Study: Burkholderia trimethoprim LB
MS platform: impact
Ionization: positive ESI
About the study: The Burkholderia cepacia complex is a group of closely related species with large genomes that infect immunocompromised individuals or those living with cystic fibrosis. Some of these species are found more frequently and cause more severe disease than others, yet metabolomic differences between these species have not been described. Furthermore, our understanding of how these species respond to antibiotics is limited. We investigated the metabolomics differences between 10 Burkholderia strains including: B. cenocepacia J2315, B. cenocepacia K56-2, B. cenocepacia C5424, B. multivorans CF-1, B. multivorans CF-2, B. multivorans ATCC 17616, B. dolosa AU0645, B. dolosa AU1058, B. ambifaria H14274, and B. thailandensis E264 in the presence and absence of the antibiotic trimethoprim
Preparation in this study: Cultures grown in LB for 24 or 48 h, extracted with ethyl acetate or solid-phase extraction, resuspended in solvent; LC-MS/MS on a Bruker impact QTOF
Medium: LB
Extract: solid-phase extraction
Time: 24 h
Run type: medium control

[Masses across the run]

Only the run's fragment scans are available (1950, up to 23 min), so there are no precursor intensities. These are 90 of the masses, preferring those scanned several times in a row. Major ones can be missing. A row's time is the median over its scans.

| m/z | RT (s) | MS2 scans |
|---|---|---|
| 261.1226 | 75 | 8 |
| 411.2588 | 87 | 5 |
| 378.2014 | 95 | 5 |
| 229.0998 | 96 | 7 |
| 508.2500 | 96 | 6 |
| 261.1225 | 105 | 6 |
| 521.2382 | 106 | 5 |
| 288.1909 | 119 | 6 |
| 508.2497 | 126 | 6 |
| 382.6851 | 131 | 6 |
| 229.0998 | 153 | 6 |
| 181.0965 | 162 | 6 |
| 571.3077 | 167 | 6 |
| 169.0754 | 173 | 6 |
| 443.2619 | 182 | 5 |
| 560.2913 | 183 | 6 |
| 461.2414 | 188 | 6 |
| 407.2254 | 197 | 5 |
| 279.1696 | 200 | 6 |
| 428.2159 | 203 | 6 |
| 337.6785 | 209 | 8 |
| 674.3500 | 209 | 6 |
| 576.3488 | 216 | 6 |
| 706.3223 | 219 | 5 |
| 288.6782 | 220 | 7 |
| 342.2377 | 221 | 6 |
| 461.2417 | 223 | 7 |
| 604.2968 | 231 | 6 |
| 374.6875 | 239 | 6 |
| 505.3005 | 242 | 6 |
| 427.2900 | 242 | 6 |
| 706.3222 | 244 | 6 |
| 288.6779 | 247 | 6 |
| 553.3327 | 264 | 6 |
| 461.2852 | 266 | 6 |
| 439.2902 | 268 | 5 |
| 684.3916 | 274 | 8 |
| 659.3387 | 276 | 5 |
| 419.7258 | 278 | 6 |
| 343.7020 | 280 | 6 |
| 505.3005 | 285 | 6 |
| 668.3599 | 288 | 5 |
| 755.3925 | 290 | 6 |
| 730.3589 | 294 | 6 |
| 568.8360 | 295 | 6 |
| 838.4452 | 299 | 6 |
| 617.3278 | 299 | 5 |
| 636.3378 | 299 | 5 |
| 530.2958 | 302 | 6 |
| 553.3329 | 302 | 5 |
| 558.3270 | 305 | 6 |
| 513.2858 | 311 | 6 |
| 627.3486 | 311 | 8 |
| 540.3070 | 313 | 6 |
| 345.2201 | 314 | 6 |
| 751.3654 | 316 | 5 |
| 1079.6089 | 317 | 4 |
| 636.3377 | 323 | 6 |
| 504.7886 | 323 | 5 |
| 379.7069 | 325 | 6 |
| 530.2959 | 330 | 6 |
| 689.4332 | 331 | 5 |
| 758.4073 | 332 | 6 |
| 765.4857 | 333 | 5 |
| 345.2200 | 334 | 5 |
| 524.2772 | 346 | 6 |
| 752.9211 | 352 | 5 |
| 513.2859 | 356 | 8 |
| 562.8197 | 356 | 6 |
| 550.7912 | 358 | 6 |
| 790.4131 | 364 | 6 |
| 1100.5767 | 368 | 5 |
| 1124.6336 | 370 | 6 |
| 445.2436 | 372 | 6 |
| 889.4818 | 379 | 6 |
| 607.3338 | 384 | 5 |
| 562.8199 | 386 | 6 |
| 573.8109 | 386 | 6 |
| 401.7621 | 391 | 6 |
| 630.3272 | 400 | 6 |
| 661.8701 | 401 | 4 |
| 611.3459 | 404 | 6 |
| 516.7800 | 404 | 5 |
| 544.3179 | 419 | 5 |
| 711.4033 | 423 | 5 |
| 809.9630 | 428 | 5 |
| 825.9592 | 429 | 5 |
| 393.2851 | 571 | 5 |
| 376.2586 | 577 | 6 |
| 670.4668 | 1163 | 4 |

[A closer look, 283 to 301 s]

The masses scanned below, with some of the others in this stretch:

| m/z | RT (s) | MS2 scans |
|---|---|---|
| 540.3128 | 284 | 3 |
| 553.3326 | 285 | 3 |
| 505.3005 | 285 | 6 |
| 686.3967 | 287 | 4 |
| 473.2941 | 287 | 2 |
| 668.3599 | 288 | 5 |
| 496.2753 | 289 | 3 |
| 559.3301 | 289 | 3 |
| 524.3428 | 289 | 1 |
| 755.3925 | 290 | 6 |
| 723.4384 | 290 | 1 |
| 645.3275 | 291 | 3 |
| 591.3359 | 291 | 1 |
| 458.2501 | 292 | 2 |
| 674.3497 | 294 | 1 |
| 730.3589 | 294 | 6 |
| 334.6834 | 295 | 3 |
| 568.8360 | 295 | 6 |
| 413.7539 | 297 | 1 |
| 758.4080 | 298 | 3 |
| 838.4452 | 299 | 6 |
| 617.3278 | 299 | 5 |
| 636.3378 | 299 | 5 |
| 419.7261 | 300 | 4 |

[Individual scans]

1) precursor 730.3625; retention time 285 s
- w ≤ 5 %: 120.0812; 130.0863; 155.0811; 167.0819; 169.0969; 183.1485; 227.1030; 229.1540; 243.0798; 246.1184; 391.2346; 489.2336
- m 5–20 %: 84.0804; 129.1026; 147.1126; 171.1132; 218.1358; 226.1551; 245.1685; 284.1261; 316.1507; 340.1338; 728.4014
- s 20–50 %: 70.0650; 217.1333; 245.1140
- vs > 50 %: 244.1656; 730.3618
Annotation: Best formula C38H45F2N9O4 as [M+H]+; not identified further.
Peaks:
730.3618 C38H46F2N9O4+ precursor
244.1656 C11H22N3O3+
171.1132 C8H15N2O2+
169.0969 C8H13N2O2+
155.0811 C7H11N2O2+
147.1126 C6H15N2O2+
130.0863 C6H12NO2+
129.1026 C6H13N2O+
84.0804 C5H10N+
70.0650 C4H8N+

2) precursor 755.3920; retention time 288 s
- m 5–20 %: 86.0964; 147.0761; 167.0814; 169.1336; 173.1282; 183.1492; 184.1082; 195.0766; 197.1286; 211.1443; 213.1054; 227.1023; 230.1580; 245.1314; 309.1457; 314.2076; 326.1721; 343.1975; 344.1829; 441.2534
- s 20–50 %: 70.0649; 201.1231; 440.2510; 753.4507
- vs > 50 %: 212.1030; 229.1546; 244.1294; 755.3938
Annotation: C33H55N8O12+; most likely C33H54N8O12 as [M+H]+. No structure assigned. This scan alone may not settle the call.
Peaks:
755.3938 C33H55N8O12+ precursor
344.1829 C16H22N7O2+
326.1721 C16H20N7O+
309.1457 C16H17N6O+
227.1023 C10H15N2O4+
212.1030 C9H14N3O3+
211.1443 C11H19N2O2+
201.1231 C9H17N2O3+
197.1286 C10H17N2O2+
195.0766 C9H11N2O3+
184.1082 C8H14N3O2+
173.1282 C8H17N2O2+
169.1336 C9H17N2O+
167.0814 C8H11N2O2+
147.0761 C5H11N2O3+
86.0964 C5H12N+
70.0649 C4H8N+

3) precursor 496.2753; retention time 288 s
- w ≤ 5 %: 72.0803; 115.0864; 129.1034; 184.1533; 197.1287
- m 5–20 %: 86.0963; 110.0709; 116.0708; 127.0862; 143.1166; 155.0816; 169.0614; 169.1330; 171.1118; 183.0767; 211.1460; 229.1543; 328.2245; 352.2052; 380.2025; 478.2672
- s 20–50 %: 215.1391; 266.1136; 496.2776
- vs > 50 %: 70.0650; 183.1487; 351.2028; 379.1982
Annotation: C23H38N5O7+; most likely C23H37N5O7 as [M+H]+. No structure assigned. Class: Polypeptides.
Candidates for C23H37N5O7 [M+H]+, with the chance of each:
CCC(C)C(NC(=O)C1CCCN1C(=O)CNC(=O)C1CCC(=O)N1)C(=O)NC(C(=O)O)C(C)C (in silico) 0.07
CC(C)CC(NC(=O)C1CCCN1C(=O)CNC(=O)C1CCC(=O)N1)C(=O)NC(C(=O)O)C(C)C (in silico) 0.04
other 0.89
Peaks:
496.2776 C23H38N5O7+ precursor
351.2028 C17H27N4O4+
266.1136 C12H16N3O4+
215.1391 C10H19N2O3+
197.1287 C10H17N2O2+
183.0767 C8H11N2O3+
171.1118 C8H15N2O2+
169.1330 C9H17N2O+
169.0614 C7H9N2O3+
155.0816 C7H11N2O2+
127.0862 C6H11N2O+
116.0708 C5H10NO2+
115.0864 C5H11N2O+
110.0709 C5H8N3+
86.0963 C5H12N+
72.0803 C4H10N+
70.0650 C4H8N+

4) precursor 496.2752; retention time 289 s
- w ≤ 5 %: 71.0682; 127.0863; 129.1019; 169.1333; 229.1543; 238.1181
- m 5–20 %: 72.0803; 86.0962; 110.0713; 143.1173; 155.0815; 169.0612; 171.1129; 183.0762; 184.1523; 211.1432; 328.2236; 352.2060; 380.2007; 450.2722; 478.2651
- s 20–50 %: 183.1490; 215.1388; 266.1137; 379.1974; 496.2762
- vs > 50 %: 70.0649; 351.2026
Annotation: C23H38N5O7+; most likely C23H37N5O7 as [M+H]+. No structure assigned.
Candidates for C23H37N5O7 [M+H]+, with the chance of each:
CCC(C)C(NC(=O)C1CCCN1C(=O)CNC(=O)C1CCC(=O)N1)C(=O)NC(C(=O)O)C(C)C (in silico) 0.07
CC(C)CC(NC(=O)C1CCCN1C(=O)CNC(=O)C1CCC(=O)N1)C(=O)NC(C(=O)O)C(C)C (in silico) 0.04
other 0.89
Peaks:
496.2762 C23H38N5O7+ precursor
478.2651 C23H36N5O6+ loss of H2O
379.1974 C18H27N4O5+
351.2026 C17H27N4O4+
266.1137 C12H16N3O4+
215.1388 C10H19N2O3+
211.1432 C11H19N2O2+
183.0762 C8H11N2O3+
171.1129 C8H15N2O2+
169.1333 C9H17N2O+
169.0612 C7H9N2O3+
155.0815 C7H11N2O2+
143.1173 C7H15N2O+
129.1019 C6H13N2O+
110.0713 C5H8N3+
86.0962 C5H12N+
72.0803 C4H10N+
70.0649 C4H8N+

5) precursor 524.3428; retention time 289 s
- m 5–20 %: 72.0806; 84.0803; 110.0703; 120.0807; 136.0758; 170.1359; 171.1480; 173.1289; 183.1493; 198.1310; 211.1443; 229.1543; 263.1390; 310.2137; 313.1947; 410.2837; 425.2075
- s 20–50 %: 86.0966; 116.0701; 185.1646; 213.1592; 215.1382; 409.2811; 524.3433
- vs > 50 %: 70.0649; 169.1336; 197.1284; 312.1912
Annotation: [M+H]+ of C26H45N5O6; a weak lead is CC(C)CC(NC(=O)C(N)C(C)C)C(=O)N1CCCC1C(=O)NC(C(=O)N1CCCC1C(=O)O)C(C)C or something close to it. Class: Polypeptides.
Peaks:
524.3433 C26H46N5O6+ precursor
409.2811 C21H37N4O4+
312.1912 C15H26N3O4+
310.2137 C18H30O4+•
263.1390 C14H19N2O3+
215.1382 C10H19N2O3+
213.1592 C11H21N2O2+
211.1443 C11H19N2O2+
197.1284 C10H17N2O2+
185.1646 C10H21N2O+
173.1289 C8H17N2O2+
171.1480 C9H19N2O+
169.1336 C9H17N2O+
136.0758 C8H10NO+
116.0701 C5H10NO2+
110.0703 C5H8N3+
86.0966 C5H12N+
84.0803 C5H10N+
72.0806 C4H10N+
70.0649 C4H8N+

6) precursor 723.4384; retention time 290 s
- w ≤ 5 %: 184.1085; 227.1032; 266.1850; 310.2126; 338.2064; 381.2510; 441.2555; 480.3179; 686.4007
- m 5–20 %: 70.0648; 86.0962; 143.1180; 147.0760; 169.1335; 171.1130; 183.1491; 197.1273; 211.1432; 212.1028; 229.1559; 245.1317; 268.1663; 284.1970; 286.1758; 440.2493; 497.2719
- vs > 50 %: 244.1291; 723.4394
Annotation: C34H59N8O9+; most likely C34H58N8O9 as [M+H]+. No structure assigned. This scan alone may not settle the call.
Peaks:
723.4394 C34H59N8O9+ precursor
440.2493 C20H34N5O6+
381.2510 C20H29N8+
338.2064 C17H28N3O4+
284.1970 C14H26N3O3+
227.1032 C11H11N6+
212.1028 C9H14N3O3+
211.1432 C11H19N2O2+
197.1273 C10H17N2O2+
171.1130 C8H15N2O2+
169.1335 C9H17N2O+
147.0760 C5H11N2O3+
143.1180 C7H15N2O+
86.0962 C5H12N+
70.0648 C4H8N+

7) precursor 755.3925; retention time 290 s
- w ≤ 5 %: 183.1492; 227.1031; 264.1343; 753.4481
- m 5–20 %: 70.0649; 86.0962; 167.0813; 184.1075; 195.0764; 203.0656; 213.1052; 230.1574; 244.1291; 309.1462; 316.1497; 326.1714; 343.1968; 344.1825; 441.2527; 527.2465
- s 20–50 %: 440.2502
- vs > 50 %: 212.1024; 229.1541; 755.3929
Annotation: C33H55N8O12+; most likely C33H54N8O12 as [M+H]+. No structure assigned.
Peaks:
755.3929 C33H55N8O12+ precursor
440.2502 C20H34N5O6+
344.1825 C16H22N7O2+
316.1497 C13H22N3O6+
309.1462 C16H17N6O+
264.1343 C13H18N3O3+
212.1024 C9H14N3O3+
203.0656 C7H11N2O5+
195.0764 C9H11N2O3+
184.1075 C8H14N3O2+
167.0813 C8H11N2O2+
86.0962 C5H12N+
70.0649 C4H8N+

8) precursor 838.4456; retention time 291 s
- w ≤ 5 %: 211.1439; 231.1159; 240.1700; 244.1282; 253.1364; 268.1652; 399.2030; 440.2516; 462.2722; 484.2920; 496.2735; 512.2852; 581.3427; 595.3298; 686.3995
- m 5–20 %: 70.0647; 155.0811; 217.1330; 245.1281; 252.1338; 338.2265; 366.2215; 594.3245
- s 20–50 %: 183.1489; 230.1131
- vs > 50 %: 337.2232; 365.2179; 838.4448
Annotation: C41H60N9O10+; most likely C41H59N9O10 as [M+H]+. No structure assigned.
Candidates for C41H59N9O10 [M+H]+, with the chance of each:
CCC(C)C(NC(=O)C1CCCN1C(=O)CNC(=O)C1CCCN1C(=O)C(Cc1ccccc1)NC(=O)C1CCCN1)C(=O)N1CCCC1C(=O)NC(CC(N)=O)C(=O)O 0.43
CC(C)CC(NC(=O)C1CCCN1C(=O)CNC(=O)C1CCCN1C(=O)C(Cc1ccccc1)NC(=O)C1CCCN1)C(=O)N1CCCC1C(=O)NC(CC(N)=O)C(=O)O (in silico) 0.03
other 0.54
Peaks:
838.4448 C41H60N9O10+ precursor
440.2516 C21H30N9O2+
337.2232 C17H29N4O3+
268.1652 C13H22N3O3+
252.1338 C12H18N3O3+
245.1281 C14H17N2O2+
244.1282 C10H18N3O4+
240.1700 C12H22N3O2+
230.1131 C9H16N3O4+
217.1330 C13H17N2O+
211.1439 C11H19N2O2+
155.0811 C7H11N2O2+
70.0647 C4H8N+

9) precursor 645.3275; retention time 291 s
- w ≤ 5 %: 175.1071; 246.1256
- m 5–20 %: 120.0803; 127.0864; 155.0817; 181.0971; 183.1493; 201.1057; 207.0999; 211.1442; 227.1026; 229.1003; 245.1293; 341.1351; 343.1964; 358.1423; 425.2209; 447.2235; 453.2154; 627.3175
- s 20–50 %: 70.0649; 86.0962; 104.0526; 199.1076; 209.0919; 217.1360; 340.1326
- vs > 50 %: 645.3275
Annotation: C28H49N6O9S+; most likely C28H48N6O9S as [M+H]+. No structure assigned.
Peaks:
645.3275 C28H49N6O9S+ precursor
627.3175 C28H47N6O8S+ loss of H2O
358.1423 C15H24N3O5S+
217.1360 C10H21N2OS+
211.1442 C11H19N2O2+
209.0919 C10H13N2O3+
207.0999 C10H13N3O2+•
201.1057 C9H17N2OS+
199.1076 C9H15N2O3+
181.0971 C9H13N2O2+
175.1071 C7H15N2O3+
155.0817 C7H11N2O2+
127.0864 C6H11N2O+
104.0526 C4H10NS+
86.0962 C5H12N+
70.0649 C4H8N+

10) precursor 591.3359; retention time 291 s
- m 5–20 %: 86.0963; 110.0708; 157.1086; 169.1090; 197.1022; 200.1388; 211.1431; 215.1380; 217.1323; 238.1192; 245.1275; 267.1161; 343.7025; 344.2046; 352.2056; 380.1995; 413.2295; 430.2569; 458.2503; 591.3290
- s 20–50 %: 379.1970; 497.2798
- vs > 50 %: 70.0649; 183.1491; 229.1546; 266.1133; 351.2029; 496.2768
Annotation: Low-mass fragments fit 110.0708 C5H8N3+, 86.0963 C5H12N+, 70.0649 C4H8N+. Often a marker: 70.0649 (proline immonium); isomers are possible. No formula scored well. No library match.

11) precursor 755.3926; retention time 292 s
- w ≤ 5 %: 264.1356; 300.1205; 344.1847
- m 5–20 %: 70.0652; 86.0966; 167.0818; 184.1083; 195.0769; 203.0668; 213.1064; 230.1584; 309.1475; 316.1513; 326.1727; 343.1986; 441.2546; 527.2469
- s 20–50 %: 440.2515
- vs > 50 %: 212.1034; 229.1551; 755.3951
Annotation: C33H55N8O12+; most likely C33H54N8O12 as [M+H]+. No structure assigned.
Peaks:
755.3951 C33H55N8O12+ precursor
344.1847 C20H26NO4+
343.1986 C16H23N8O+
326.1727 C16H20N7O+
316.1513 C14H18N7O2+
309.1475 C20H21O3+
212.1034 C9H14N3O3+
195.0769 C9H11N2O3+
184.1083 C8H14N3O2+
167.0818 C8H11N2O2+
86.0966 C5H12N+
70.0652 C4H8N+

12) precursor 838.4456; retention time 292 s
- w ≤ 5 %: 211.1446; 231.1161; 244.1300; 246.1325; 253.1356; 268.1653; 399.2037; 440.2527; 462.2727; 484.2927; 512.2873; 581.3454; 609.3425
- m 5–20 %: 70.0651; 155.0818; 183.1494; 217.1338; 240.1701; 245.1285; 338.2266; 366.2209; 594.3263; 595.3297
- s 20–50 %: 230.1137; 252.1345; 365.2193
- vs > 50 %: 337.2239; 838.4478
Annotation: C41H60N9O10+; most likely C41H59N9O10 as [M+H]+. No structure assigned. Class: Peptidomimetics.
Candidates for C41H59N9O10 [M+H]+, with the chance of each:
CCC(C)C(NC(=O)C1CCCN1C(=O)CNC(=O)C1CCCN1C(=O)C(Cc1ccccc1)NC(=O)C1CCCN1)C(=O)N1CCCC1C(=O)NC(CC(N)=O)C(=O)O 0.43
CC(C)CC(NC(=O)C1CCCN1C(=O)CNC(=O)C1CCCN1C(=O)C(Cc1ccccc1)NC(=O)C1CCCN1)C(=O)N1CCCC1C(=O)NC(CC(N)=O)C(=O)O (in silico) 0.03
other 0.54
Peaks:
838.4478 C41H60N9O10+ precursor
440.2527 C25H34N3O4+
399.2037 C22H23N8+
365.2193 C19H25N8+
268.1653 C13H22N3O3+
252.1345 C12H18N3O3+
245.1285 C14H17N2O2+
244.1300 C11H14N7+
240.1701 C12H22N3O2+
217.1338 C13H17N2O+
211.1446 C11H19N2O2+
155.0818 C7H11N2O2+
70.0651 C4H8N+

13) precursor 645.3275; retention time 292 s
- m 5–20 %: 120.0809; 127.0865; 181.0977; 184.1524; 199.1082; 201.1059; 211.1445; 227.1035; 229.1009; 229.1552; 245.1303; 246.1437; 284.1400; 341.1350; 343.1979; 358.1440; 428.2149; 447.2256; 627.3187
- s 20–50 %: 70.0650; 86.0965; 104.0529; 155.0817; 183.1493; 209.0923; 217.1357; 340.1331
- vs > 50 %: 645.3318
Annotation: Precursor loses H2O to 627.3187. Low-mass fragments fit 155.0817 C7H11N2O2+, 127.0865 C6H11N2O+, 86.0965 C5H12N+, 70.0650 C4H8N+. Often a marker: 86.0965 (leucine or isoleucine immonium), 70.0650 (proline immonium); isomers are possible. No formula scored well. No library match.

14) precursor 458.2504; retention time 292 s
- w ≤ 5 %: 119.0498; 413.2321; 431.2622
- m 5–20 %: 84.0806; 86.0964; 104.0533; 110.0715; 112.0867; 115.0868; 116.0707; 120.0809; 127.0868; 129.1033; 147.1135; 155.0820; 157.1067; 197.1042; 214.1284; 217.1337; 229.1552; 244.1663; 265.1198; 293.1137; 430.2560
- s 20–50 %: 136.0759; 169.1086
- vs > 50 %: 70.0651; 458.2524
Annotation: C22H32N7O4+; most likely C22H31N7O4 as [M+H]+. No structure assigned.
Candidates for C22H31N7O4 [M+H]+, with the chance of each:
N=C(N)NCCCC1NC(=O)C(Cc2ccccc2)NC(=O)C2CCCN2C(=O)CNC1=O (in silico) 0.07
N=C(N)NCCCC1NC(=O)CNC(=O)C(Cc2ccccc2)NC(=O)C2CCCN2C1=O (in silico) 0.03
other 0.90
Peaks:
458.2524 C22H32N7O4+ precursor
430.2560 C21H32N7O3+ loss of CO
265.1198 C14H13N6+
217.1337 C13H17N2O+
197.1042 C10H15NO3+•
169.1086 C7H13N4O+
155.0820 C7H11N2O2+
136.0759 C8H10NO+
127.0868 C6H11N2O+
119.0498 C8H7O+
116.0707 C5H10NO2+
115.0868 C5H11N2O+
112.0867 C5H10N3+
110.0715 C5H8N3+
86.0964 C5H12N+
84.0806 C5H10N+
70.0651 C4H8N+

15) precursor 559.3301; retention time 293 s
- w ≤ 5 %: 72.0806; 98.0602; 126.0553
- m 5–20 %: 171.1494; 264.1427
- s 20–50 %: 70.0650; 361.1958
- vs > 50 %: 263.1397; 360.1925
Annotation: [M+H]+ of C29H43N5O6; probably CC(C)C(N)C(=O)NC(C(=O)N1CCCC1C(=O)N1CCCC1C(=O)NC(Cc1ccccc1)C(=O)O)C(C)C or a near isomer. Class: Polypeptides. The selected precursor is its M+1 isotope peak.

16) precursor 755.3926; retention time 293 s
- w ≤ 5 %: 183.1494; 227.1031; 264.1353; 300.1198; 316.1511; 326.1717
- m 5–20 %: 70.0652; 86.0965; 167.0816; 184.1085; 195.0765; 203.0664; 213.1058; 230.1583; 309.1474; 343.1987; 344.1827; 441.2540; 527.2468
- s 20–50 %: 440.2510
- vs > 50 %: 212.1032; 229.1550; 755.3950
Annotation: C33H55N8O12+; most likely C33H54N8O12 as [M+H]+. No structure assigned.
Peaks:
755.3950 C33H55N8O12+ precursor
344.1827 C16H22N7O2+
343.1987 C16H23N8O+
316.1511 C14H18N7O2+
309.1474 C20H21O3+
212.1032 C9H14N3O3+
195.0765 C9H11N2O3+
184.1085 C8H14N3O2+
167.0816 C8H11N2O2+
86.0965 C5H12N+
70.0652 C4H8N+

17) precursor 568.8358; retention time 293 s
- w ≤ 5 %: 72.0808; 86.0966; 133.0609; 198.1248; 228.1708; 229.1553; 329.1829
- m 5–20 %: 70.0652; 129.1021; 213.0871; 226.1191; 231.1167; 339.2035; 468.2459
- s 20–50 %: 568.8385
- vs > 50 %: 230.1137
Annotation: Low-mass fragments fit 129.1021 C6H13N2O+, 70.0652 C4H8N+. Often a marker: 70.0652 (proline immonium); isomers are possible. No formula scored well. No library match.

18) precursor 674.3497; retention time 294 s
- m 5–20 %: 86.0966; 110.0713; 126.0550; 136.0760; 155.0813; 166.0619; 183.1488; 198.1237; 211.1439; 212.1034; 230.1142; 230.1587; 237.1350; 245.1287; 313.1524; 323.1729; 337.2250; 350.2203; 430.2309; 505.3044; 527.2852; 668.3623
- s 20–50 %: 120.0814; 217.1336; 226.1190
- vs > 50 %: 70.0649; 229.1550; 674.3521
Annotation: Best ion formula, uncertain: C32H48N7O9+.
Peaks:
674.3521 C32H48N7O9+ precursor
527.2852 C28H39N4O6+
245.1287 C14H17N2O2+
237.1350 C11H17N4O2+
230.1142 C10H12N7+
226.1190 C10H16N3O3+
217.1336 C13H17N2O+
212.1034 C9H14N3O3+
211.1439 C11H19N2O2+
198.1237 C9H16N3O2+
155.0813 C7H11N2O2+
136.0760 C8H10NO+
126.0550 C6H8NO2+
110.0713 C5H8N3+
86.0966 C5H12N+
70.0649 C4H8N+

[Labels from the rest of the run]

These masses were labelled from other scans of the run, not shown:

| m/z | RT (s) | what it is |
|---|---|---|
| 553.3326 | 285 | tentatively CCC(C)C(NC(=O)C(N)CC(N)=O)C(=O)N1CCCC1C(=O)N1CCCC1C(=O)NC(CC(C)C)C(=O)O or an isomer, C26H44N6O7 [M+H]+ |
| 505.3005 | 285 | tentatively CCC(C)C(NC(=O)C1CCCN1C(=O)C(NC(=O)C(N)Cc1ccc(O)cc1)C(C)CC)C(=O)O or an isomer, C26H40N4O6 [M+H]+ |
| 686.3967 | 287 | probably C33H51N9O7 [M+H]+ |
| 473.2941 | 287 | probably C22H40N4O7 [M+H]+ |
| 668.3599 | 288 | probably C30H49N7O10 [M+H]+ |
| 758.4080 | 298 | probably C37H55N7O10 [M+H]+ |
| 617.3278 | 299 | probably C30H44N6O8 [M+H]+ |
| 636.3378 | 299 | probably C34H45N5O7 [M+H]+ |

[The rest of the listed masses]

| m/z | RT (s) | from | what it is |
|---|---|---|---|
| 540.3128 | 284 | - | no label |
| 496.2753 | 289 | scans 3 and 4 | probably C23H37N5O7 [M+H]+ |
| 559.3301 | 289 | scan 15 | perhaps an isotope peak of C29H44N5O6+ |
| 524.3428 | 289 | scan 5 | tentatively CC(C)CC(NC(=O)C(N)C(C)C)C(=O)N1CCCC1C(=O)NC(C(=O)N1CCCC1C(=O)O)C(C)C or an isomer, C26H45N5O6 [M+H]+ |
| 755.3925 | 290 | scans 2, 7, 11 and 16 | probably C33H54N8O12 [M+H]+ |
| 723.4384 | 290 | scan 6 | probably C34H58N8O9 [M+H]+ |
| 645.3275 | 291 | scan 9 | probably C28H48N6O9S [M+H]+ |
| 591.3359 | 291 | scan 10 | no label |
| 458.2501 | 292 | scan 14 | probably C22H31N7O4 [M+H]+ |
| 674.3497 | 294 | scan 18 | tentatively C32H48N7O9+ |
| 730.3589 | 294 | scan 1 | probably C38H45F2N9O4 [M+H]+ |
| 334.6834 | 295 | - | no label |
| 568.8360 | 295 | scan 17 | no label |
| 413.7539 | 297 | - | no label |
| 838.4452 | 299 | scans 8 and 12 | probably C41H59N9O10 [M+H]+ |
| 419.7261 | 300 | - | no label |